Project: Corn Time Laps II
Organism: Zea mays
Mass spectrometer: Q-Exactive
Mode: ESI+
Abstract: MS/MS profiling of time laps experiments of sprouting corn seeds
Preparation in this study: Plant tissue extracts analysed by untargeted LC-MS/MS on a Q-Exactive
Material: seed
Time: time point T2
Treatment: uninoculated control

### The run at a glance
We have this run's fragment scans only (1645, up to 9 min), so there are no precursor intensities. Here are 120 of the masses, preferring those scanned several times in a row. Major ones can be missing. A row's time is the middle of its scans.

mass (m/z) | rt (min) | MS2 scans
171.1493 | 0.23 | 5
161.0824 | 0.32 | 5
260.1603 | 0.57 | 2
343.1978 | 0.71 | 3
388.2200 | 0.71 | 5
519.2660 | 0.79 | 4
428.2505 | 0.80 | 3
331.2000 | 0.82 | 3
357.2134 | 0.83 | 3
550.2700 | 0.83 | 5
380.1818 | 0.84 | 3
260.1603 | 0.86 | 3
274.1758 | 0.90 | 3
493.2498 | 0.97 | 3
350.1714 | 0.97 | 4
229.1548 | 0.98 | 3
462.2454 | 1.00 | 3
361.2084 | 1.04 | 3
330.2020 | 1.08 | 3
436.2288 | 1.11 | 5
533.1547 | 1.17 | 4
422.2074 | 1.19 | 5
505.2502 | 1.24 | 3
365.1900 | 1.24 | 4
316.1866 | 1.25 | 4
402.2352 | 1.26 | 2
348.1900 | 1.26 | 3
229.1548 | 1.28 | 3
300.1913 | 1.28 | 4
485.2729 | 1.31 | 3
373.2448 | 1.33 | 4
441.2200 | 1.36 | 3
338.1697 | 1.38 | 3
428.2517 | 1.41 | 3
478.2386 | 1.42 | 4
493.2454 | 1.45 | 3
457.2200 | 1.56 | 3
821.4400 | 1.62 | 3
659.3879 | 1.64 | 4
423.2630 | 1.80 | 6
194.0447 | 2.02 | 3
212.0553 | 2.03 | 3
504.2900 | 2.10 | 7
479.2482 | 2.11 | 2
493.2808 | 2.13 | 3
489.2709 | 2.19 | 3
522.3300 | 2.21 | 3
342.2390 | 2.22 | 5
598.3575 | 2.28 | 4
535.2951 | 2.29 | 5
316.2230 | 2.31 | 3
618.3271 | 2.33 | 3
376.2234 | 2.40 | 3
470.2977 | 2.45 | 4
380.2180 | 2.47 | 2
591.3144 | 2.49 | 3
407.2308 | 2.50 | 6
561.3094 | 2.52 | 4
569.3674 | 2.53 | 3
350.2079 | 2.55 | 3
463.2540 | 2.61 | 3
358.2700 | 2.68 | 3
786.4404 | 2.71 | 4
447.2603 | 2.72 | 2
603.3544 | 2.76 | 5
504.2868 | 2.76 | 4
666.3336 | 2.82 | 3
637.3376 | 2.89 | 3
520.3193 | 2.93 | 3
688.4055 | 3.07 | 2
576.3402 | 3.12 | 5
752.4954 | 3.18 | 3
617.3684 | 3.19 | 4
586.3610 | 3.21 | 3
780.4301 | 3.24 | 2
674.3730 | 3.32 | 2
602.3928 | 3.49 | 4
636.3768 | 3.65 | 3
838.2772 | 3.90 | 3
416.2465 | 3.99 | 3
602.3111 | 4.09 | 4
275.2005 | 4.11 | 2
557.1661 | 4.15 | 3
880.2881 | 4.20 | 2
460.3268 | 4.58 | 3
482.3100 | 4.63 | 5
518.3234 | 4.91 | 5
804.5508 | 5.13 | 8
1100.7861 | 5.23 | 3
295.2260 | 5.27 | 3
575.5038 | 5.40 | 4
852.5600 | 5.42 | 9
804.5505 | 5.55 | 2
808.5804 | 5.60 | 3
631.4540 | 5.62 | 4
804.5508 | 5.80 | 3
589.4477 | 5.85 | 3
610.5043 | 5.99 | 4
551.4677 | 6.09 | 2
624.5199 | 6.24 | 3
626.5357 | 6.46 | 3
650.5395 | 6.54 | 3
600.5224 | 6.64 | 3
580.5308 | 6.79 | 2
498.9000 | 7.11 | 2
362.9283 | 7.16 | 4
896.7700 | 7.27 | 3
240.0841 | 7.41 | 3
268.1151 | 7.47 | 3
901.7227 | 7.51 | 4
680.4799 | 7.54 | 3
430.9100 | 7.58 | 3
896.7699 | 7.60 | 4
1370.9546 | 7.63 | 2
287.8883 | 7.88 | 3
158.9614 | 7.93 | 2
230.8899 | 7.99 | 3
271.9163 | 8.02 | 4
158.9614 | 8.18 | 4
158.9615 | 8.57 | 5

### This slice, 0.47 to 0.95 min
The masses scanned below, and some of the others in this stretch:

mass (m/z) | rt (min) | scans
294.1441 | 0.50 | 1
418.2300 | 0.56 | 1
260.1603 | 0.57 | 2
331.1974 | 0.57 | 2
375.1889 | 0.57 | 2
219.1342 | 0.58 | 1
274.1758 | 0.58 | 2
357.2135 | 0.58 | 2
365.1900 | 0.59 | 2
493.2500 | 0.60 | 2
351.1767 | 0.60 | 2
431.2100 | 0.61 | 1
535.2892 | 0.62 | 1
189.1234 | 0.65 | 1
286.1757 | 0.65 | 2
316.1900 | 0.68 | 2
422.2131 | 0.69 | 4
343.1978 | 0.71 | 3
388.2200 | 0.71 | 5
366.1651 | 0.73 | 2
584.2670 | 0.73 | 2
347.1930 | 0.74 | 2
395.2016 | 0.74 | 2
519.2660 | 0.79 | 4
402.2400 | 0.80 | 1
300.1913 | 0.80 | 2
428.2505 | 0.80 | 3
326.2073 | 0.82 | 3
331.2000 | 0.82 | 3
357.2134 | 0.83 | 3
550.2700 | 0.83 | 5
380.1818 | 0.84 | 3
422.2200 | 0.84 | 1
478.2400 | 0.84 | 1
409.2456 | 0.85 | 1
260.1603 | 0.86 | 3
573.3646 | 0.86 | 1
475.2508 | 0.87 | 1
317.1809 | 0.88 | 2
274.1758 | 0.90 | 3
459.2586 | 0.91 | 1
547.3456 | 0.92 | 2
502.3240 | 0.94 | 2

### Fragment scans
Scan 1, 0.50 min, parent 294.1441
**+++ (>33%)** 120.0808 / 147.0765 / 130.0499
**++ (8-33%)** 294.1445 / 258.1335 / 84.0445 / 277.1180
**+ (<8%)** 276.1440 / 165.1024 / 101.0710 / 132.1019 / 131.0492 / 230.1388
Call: C14H19N3O4, [M+H]+: Phe-Gln or an isomer (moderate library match). O=C(O)C(CCC(N)=O)NC(=O)C(N)Cc1ccccc1.
Peak assignments:
84.0445 C4H6NO+
101.0710 C4H9N2O+
120.0808 C8H10N+
130.0499 C5H8NO3+
131.0492 C9H7O+
147.0765 C5H11N2O3+
165.1024 C9H13N2O+
277.1180 C14H17N2O4+
294.1445 precursor

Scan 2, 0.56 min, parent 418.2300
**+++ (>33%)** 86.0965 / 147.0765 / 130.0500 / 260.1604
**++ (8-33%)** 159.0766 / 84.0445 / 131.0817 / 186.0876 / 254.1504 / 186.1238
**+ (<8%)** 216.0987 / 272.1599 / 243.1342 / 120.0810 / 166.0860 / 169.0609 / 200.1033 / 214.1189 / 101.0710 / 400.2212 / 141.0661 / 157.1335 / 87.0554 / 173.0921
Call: Ion C17H32N5O7+, likely [M+H]+ of C17H31N5O7; structure open. (p = 0.94).
Peak assignments:
84.0445 C4H6NO+
86.0965 C5H12N+
101.0710 C4H9N2O+
120.0810 C8H10N+
130.0500 C5H8NO3+
131.0817 C5H11N2O2+
147.0765 C5H11N2O3+
159.0766 C6H11N2O3+
166.0860 C9H12NO2+
169.0609 C7H9N2O3+
186.0876 C7H12N3O3+
186.1238 C8H16N3O2+
200.1033 C8H14N3O3+
214.1189 C9H16N3O3+
216.0987 C8H14N3O4+
243.1342 C11H19N2O4+
254.1504 C12H20N3O3+
260.1604 C11H22N3O4+
272.1599 C12H22N3O4+
400.2212 C17H30N5O6+

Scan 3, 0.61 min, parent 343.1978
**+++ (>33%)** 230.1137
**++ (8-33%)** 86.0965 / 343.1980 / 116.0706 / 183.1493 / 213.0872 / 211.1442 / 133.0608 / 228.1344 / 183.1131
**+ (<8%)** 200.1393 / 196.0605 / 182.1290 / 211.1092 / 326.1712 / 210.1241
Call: Ion C15H27N4O5+, likely [M+H]+ of C15H26N4O5; structure open. (p = 0.79).
Peak assignments:
86.0965 C5H12N+
116.0706 C5H10NO2+
133.0608 C4H9N2O3+
182.1290 C9H16N3O+
183.1131 C9H15N2O2+
183.1493 C10H19N2O+
196.0605 C9H10NO4+
200.1393 C9H18N3O2+
211.1442 C11H19N2O2+
213.0872 C9H13N2O4+
228.1344 C10H18N3O3+
230.1137 C9H16N3O4+
343.1980 precursor
Candidates for C15H26N4O5 [M+H]+, with the chance of each:
Ile-Pro-Asn, CCC(C)C(N)C(=O)N1CCCC1C(=O)NC(CC(N)=O)C(=O)O: 0.09
Ile-Asn-Pro, CCC(C)C(N)C(=O)NC(CC(N)=O)C(=O)N1CCCC1C(=O)O: 0.04
Leu-Asn-Pro, CC(C)CC(N)C(=O)NC(CC(N)=O)C(=O)N1CCCC1C(=O)O: 0.03
something else: 0.84

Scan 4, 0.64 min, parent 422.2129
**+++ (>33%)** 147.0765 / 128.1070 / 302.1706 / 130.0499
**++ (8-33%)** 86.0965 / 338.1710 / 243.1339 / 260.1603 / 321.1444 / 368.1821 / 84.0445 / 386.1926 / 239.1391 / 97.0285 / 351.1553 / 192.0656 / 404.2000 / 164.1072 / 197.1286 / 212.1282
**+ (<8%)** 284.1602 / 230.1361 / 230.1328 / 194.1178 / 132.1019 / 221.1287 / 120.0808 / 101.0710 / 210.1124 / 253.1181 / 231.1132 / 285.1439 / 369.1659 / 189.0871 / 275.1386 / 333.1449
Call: Ion C17H32N3O9+, likely [M+H]+ of C17H31N3O9; structure open. (p = 0.96). Class: Carboxylic acids and derivatives.
Peak assignments:
84.0445 C4H6NO+
86.0965 C5H12N+
97.0285 C5H5O2+
101.0710 C4H9N2O+
120.0808 C8H10N+
128.1070 C7H14NO+
130.0499 C5H8NO3+
132.1019 C6H14NO2+
147.0765 C5H11N2O3+
164.1072 C10H14NO+
189.0871 C7H13N2O4+
192.0656 C10H10NO3+
194.1178 C11H16NO2+
197.1286 C10H17N2O2+
210.1124 C11H16NO3+
212.1282 C11H18NO3+
221.1287 C12H17N2O2+
231.1132 C13H15N2O2+
239.1391 C12H19N2O3+
243.1339 C11H19N2O4+
260.1603 C11H22N3O4+
275.1386 C15H19N2O3+
284.1602 C13H22N3O4+
285.1439 C13H21N2O5+
302.1706 C13H24N3O5+
321.1444 C16H21N2O5+
333.1449 C17H21N2O5+
338.1710 C16H24N3O5+
351.1553 C17H23N2O6+
368.1821 C17H26N3O6+
369.1659 C17H25N2O7+
386.1926 C17H28N3O7+

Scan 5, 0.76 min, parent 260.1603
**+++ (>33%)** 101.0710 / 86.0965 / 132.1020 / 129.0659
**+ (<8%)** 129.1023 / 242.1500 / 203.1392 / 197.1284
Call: Composition C11H22N3O4+; not identified further. (p = 1.00). Class: Carboxylic acids and derivatives.
Peak assignments:
86.0965 C5H12N+
101.0710 C4H9N2O+
129.0659 C5H9N2O2+
129.1023 C6H13N2O+
132.1020 C6H14NO2+
203.1392 C9H19N2O3+
242.1500 C11H20N3O3+

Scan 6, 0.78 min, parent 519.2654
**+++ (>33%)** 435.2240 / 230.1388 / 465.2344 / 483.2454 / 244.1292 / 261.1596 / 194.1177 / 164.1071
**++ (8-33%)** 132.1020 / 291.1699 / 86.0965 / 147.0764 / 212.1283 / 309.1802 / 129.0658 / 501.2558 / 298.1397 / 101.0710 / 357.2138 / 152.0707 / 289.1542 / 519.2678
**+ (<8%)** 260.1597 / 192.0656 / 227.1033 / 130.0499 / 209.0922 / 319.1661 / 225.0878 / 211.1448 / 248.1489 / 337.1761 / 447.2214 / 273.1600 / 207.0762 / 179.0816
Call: Ion C22H39N4O10+, likely [M+H]+ of C22H38N4O10; structure open. (p = 0.94). Class: Carboxylic acids and derivatives.
Peak assignments:
86.0965 C5H12N+
101.0710 C4H9N2O+
129.0658 C5H9N2O2+
130.0499 C5H8NO3+
132.1020 C6H14NO2+
147.0764 C5H11N2O3+
152.0707 C8H10NO2+
164.1071 C10H14NO+
179.0816 C9H11N2O2+
192.0656 C10H10NO3+
194.1177 C11H16NO2+
207.0762 C10H11N2O3+
209.0922 C10H13N2O3+
211.1448 C11H19N2O2+
212.1283 C11H18NO3+
225.0878 C10H13N2O4+
227.1033 C10H15N2O4+
230.1388 C11H20NO4+
244.1292 C10H18N3O4+
248.1489 C11H22NO5+
260.1597 C11H22N3O4+
261.1596 C15H21N2O2+
273.1600 C16H21N2O2+
291.1699 C16H23N2O3+
298.1397 C13H20N3O5+
309.1802 C16H25N2O4+
337.1761 C17H25N2O5+
357.2138 C16H29N4O5+
465.2344 C22H33N4O7+
483.2454 C22H35N4O8+
501.2558 C22H37N4O9+
519.2678 precursor

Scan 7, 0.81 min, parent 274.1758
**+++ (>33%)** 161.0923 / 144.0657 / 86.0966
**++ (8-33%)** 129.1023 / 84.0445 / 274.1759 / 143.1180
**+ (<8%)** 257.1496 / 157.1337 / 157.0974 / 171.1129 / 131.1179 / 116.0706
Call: Composition C12H24N3O4+; not identified further. (p = 1.00). Class: Carboxylic acids and derivatives.
Peak assignments:
84.0445 C4H6NO+
86.0966 C5H12N+
129.1023 C6H13N2O+
131.1179 C6H15N2O+
143.1180 C7H15N2O+
144.0657 C6H10NO3+
157.0974 C7H13N2O2+
157.1337 C8H17N2O+
161.0923 C6H13N2O3+
171.1129 C8H15N2O2+
257.1496 C12H21N2O4+
274.1759 precursor

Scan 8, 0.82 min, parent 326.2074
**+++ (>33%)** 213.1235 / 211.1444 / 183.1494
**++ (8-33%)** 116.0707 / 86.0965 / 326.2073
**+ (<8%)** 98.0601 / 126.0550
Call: Composition C16H28N3O4+; not identified further. (p = 1.00). Class: Polypeptides.
Peak assignments:
86.0965 C5H12N+
98.0601 C5H8NO+
116.0707 C5H10NO2+
126.0550 C6H8NO2+
183.1494 C10H19N2O+
211.1444 C11H19N2O2+
213.1235 C10H17N2O3+
326.2073 precursor

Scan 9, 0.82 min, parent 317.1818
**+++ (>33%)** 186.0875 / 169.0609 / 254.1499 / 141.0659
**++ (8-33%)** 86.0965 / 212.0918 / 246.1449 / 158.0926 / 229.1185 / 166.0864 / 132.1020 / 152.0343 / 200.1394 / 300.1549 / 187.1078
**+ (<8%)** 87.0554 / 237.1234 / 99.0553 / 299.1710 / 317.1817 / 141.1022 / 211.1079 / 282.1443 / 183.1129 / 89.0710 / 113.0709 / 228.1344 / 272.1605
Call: Ion C13H25N4O5+, likely [M+H]+ of C13H24N4O5; structure open. (p = 1.00). Class: Polypeptides.
Peak assignments:
86.0965 C5H12N+
87.0554 C3H7N2O+
99.0553 C4H7N2O+
132.1020 C6H14NO2+
141.0659 C6H9N2O2+
141.1022 C7H13N2O+
152.0343 C7H6NO3+
158.0926 C6H12N3O2+
166.0864 C9H12NO2+
169.0609 C7H9N2O3+
186.0875 C7H12N3O3+
187.1078 C8H15N2O3+
200.1394 C9H18N3O2+
211.1079 C10H15N2O3+
212.0918 C10H14NO4+
229.1185 C10H17N2O4+
237.1234 C12H17N2O3+
246.1449 C10H20N3O4+
254.1499 C12H20N3O3+
299.1710 C13H23N4O4+
300.1549 C13H22N3O5+
317.1817 precursor
Candidates for C13H24N4O5 [M+H]+, with the chance of each:
Ala-Asn-Leu, CC(C)CC(NC(=O)C(CC(N)=O)NC(=O)C(C)N)C(=O)O: 0.14
Ala-Asn-Ile, CCC(C)C(NC(=O)C(CC(N)=O)NC(=O)C(C)N)C(=O)O: 0.07
something else: 0.79

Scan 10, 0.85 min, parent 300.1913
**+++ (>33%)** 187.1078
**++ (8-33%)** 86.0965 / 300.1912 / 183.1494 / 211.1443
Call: Ion C14H26N3O4+, likely [M+H]+ of C14H25N3O4; structure open. (p = 0.96).
Peak assignments:
86.0965 C5H12N+
183.1494 C10H19N2O+
187.1078 C8H15N2O3+
211.1443 C11H19N2O2+
300.1912 precursor

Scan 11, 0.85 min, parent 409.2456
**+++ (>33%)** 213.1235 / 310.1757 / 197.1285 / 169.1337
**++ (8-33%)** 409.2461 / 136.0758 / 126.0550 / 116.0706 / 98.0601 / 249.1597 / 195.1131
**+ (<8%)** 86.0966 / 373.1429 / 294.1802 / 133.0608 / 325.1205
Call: Ion C20H33N4O5+, likely [M+H]+ of C20H32N4O5; structure open. (p = 1.00).
Peak assignments:
86.0966 C5H12N+
98.0601 C5H8NO+
116.0706 C5H10NO2+
126.0550 C6H8NO2+
133.0608 C4H9N2O3+
136.0758 C8H10NO+
169.1337 C9H17N2O+
195.1131 C10H15N2O2+
197.1285 C10H17N2O2+
213.1235 C10H17N2O3+
249.1597 C14H21N2O2+
294.1802 C15H24N3O3+
310.1757 C15H24N3O4+
409.2461 precursor
Candidates for C20H32N4O5 [M+H]+, with the chance of each:
CC(C)C(N)C(=O)N1CCCC1C(=O)N1CCCC1C(=O)N1CCCC1C(=O)O (in silico): 0.22
something else: 0.78

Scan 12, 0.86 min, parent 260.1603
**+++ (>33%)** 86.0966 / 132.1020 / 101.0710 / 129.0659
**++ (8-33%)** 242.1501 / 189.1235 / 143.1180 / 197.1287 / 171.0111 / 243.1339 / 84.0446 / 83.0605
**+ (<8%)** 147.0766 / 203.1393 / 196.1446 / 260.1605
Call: Composition C11H22N3O4+; not identified further. (p = 1.00). Class: Polypeptides. Possibly formed in the source.
Peak assignments:
83.0605 C4H7N2+
84.0446 C4H6NO+
86.0966 C5H12N+
101.0710 C4H9N2O+
129.0659 C5H9N2O2+
132.1020 C6H14NO2+
143.1180 C7H15N2O+
147.0766 C5H11N2O3+
189.1235 C8H17N2O3+
197.1287 C10H17N2O2+
203.1393 C9H19N2O3+
242.1501 C11H20N3O3+
243.1339 C11H19N2O4+
260.1605 precursor

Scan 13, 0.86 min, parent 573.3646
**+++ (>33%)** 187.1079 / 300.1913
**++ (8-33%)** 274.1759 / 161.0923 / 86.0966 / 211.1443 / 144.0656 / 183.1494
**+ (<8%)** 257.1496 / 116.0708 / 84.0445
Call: Tentative composition C31H49N4O6+. (p = 0.51).
Peak assignments:
86.0966 C5H12N+
144.0656 C6H10NO3+
161.0923 C6H13N2O3+
183.1494 C10H19N2O+
187.1079 C8H15N2O3+
211.1443 C11H19N2O2+
257.1496 C12H21N2O4+
274.1759 C12H24N3O4+
300.1913 C14H26N3O4+

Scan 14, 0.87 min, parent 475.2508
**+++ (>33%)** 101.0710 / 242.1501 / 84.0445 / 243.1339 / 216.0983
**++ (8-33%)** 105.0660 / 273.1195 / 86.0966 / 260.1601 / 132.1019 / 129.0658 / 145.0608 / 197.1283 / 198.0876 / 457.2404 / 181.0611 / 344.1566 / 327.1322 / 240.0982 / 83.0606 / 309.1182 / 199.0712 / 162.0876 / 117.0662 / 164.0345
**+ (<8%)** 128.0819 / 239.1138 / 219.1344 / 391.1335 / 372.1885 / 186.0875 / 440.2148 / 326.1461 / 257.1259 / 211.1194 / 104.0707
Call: Ion C19H35N6O8+, likely [M+H]+ of C19H34N6O8; structure open. (p = 0.96).
Peak assignments:
83.0606 C4H7N2+
84.0445 C4H6NO+
86.0966 C5H12N+
101.0710 C4H9N2O+
104.0707 C4H10NO2+
105.0660 C3H9N2O2+
117.0662 C4H9N2O2+
128.0819 C5H10N3O+
129.0658 C5H9N2O2+
132.1019 C6H14NO2+
145.0608 C5H9N2O3+
162.0876 C5H12N3O3+
164.0345 C8H6NO3+
181.0611 C8H9N2O3+
186.0875 C7H12N3O3+
197.1283 C10H17N2O2+
198.0876 C8H12N3O3+
199.0712 C8H11N2O4+
211.1194 C9H15N4O2+
216.0983 C8H14N3O4+
240.0982 C10H14N3O4+
242.1501 C11H20N3O3+
243.1339 C11H19N2O4+
260.1601 C11H22N3O4+
273.1195 C10H17N4O5+
326.1461 C13H20N5O5+
344.1566 C13H22N5O6+
372.1885 C15H26N5O6+
440.2148 C19H30N5O7+
457.2404 C19H33N6O7+
Candidates for C19H34N6O8 [M+H]+, with the chance of each:
CC(C)CC(NC(=O)C(CCC(N)=O)NC(=O)C(CCC(N)=O)NC(=O)C(N)CO)C(=O)O (in silico): 0.13
something else: 0.87

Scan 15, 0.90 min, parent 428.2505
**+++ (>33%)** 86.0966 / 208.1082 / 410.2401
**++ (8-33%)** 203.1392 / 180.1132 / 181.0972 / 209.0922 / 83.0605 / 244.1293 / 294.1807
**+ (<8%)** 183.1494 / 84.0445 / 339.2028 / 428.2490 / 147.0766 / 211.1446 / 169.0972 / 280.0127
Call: Ion C19H34N5O6+, likely [M+H]+ of C19H33N5O6; structure open. (p = 0.99).
Peak assignments:
83.0605 C4H7N2+
84.0445 C4H6NO+
86.0966 C5H12N+
180.1132 C9H14N3O+
181.0972 C9H13N2O2+
183.1494 C10H19N2O+
203.1392 C9H19N2O3+
208.1082 C10H14N3O2+
209.0922 C10H13N2O3+
244.1293 C10H18N3O4+
294.1807 C15H24N3O3+
339.2028 C16H27N4O4+
410.2401 C19H32N5O5+
428.2490 precursor

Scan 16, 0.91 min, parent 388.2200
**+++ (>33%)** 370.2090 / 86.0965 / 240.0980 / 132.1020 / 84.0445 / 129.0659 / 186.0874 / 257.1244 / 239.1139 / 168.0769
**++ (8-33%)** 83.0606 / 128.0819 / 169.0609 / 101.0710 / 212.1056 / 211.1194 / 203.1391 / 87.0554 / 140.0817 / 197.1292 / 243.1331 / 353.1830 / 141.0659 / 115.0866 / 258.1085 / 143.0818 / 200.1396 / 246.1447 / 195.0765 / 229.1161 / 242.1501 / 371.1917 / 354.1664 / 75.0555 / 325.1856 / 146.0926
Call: Ion C16H30N5O6+, likely [M+H]+ of C16H29N5O6; structure open. (p = 0.99).
Peak assignments:
75.0555 C2H7N2O+
83.0606 C4H7N2+
84.0445 C4H6NO+
86.0965 C5H12N+
87.0554 C3H7N2O+
101.0710 C4H9N2O+
115.0866 C5H11N2O+
128.0819 C5H10N3O+
129.0659 C5H9N2O2+
132.1020 C6H14NO2+
140.0817 C6H10N3O+
141.0659 C6H9N2O2+
143.0818 C6H11N2O2+
146.0926 C5H12N3O2+
168.0769 C7H10N3O2+
169.0609 C7H9N2O3+
186.0874 C7H12N3O3+
195.0765 C9H11N2O3+
197.1292 C10H17N2O2+
200.1396 C9H18N3O2+
203.1391 C9H19N2O3+
211.1194 C9H15N4O2+
212.1056 C12H12N4+•
229.1161 C8H15N5O3+•
239.1139 C10H15N4O3+
240.0980 C10H14N3O4+
242.1501 C11H20N3O3+
243.1331 C11H19N2O4+
246.1447 C10H20N3O4+
257.1244 C10H17N4O4+
258.1085 C10H16N3O5+
325.1856 C15H25N4O4+
353.1830 C16H25N4O5+
370.2090 C16H28N5O5+
371.1917 C16H27N4O6+
Candidates for C16H29N5O6 [M+H]+, with the chance of each:
Gln-Gln-Leu, CC(C)CC(NC(=O)C(CCC(N)=O)NC(=O)C(N)CCC(N)=O)C(=O)O: 0.08
Gln-Gln-Ile, CCC(C)C(NC(=O)C(CCC(N)=O)NC(=O)C(N)CCC(N)=O)C(=O)O: 0.04
something else: 0.88

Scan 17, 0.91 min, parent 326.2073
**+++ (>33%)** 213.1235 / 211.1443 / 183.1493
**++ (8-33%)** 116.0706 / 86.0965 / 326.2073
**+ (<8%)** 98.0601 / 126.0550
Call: Composition C16H28N3O4+; not identified further. (p = 1.00). Class: Polypeptides.
Peak assignments:
86.0965 C5H12N+
98.0601 C5H8NO+
116.0706 C5H10NO2+
126.0550 C6H8NO2+
183.1493 C10H19N2O+
211.1443 C11H19N2O2+
213.1235 C10H17N2O3+
326.2073 precursor

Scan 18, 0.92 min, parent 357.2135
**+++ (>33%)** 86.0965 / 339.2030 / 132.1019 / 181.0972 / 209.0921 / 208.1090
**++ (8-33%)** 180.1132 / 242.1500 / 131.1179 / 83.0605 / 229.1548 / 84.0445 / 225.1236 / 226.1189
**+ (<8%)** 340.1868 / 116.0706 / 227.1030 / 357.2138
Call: Ion C16H29N4O5+, likely [M+H]+ of C16H28N4O5; structure open. (p = 1.00).
Peak assignments:
83.0605 C4H7N2+
84.0445 C4H6NO+
86.0965 C5H12N+
116.0706 C5H10NO2+
131.1179 C6H15N2O+
132.1019 C6H14NO2+
180.1132 C9H14N3O+
181.0972 C9H13N2O2+
208.1090 C10H14N3O2+
209.0921 C10H13N2O3+
225.1236 C11H17N2O3+
226.1189 C10H16N3O3+
227.1030 C10H15N2O4+
229.1548 C11H21N2O3+
242.1500 C11H20N3O3+
339.2030 C16H27N4O4+
340.1868 C16H26N3O5+
357.2138 precursor
Candidates for C16H28N4O5 [M+H]+, with the chance of each:
Gln-Pro-Leu, CC(C)CC(NC(=O)C1CCCN1C(=O)C(N)CCC(N)=O)C(=O)O: 0.27
Gln-Pro-Ile, CCC(C)C(NC(=O)C1CCCN1C(=O)C(N)CCC(N)=O)C(=O)O: 0.15
something else: 0.58

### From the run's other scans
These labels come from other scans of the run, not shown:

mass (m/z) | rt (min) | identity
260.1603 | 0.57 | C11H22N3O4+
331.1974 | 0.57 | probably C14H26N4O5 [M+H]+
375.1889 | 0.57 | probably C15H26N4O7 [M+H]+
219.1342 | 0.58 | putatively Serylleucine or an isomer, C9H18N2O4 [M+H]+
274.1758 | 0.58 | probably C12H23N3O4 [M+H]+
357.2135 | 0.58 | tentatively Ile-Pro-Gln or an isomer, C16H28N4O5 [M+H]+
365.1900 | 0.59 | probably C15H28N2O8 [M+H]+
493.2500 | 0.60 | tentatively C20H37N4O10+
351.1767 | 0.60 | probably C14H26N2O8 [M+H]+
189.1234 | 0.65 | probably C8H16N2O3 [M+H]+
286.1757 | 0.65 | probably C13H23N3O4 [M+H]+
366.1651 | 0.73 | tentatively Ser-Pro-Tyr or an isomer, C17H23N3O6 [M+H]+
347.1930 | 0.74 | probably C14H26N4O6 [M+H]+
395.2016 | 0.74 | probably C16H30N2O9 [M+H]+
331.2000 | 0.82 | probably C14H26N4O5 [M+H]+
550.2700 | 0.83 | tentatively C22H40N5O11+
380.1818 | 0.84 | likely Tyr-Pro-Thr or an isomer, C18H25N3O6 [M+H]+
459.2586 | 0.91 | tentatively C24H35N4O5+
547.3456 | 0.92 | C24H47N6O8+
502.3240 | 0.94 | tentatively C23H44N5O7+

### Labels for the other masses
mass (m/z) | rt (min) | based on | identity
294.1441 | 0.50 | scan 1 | tentatively Phe-Gln or an isomer, C14H19N3O4 [M+H]+
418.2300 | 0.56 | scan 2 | probably C17H31N5O7 [M+H]+
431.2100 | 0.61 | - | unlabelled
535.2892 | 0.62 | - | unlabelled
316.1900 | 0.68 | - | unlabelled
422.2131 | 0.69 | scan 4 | probably C17H31N3O9 [M+H]+
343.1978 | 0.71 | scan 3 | probably C15H26N4O5 [M+H]+
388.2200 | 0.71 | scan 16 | probably C16H29N5O6 [M+H]+
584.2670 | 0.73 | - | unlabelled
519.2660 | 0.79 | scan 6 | probably C22H38N4O10 [M+H]+
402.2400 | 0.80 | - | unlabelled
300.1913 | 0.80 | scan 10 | probably C14H25N3O4 [M+H]+
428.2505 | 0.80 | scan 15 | probably C19H33N5O6 [M+H]+
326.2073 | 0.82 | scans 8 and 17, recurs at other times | C16H28N3O4+ (perhaps background, or a peak's tail)
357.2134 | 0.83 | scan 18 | probably C16H28N4O5 [M+H]+
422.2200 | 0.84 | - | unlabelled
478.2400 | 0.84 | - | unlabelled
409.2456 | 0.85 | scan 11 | probably C20H32N4O5 [M+H]+
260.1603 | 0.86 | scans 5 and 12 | C11H22N3O4+
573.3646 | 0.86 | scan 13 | tentatively C31H49N4O6+
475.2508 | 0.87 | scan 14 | probably C19H34N6O8 [M+H]+
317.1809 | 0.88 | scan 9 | probably C13H24N4O5 [M+H]+
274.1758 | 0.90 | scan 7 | C12H24N3O4+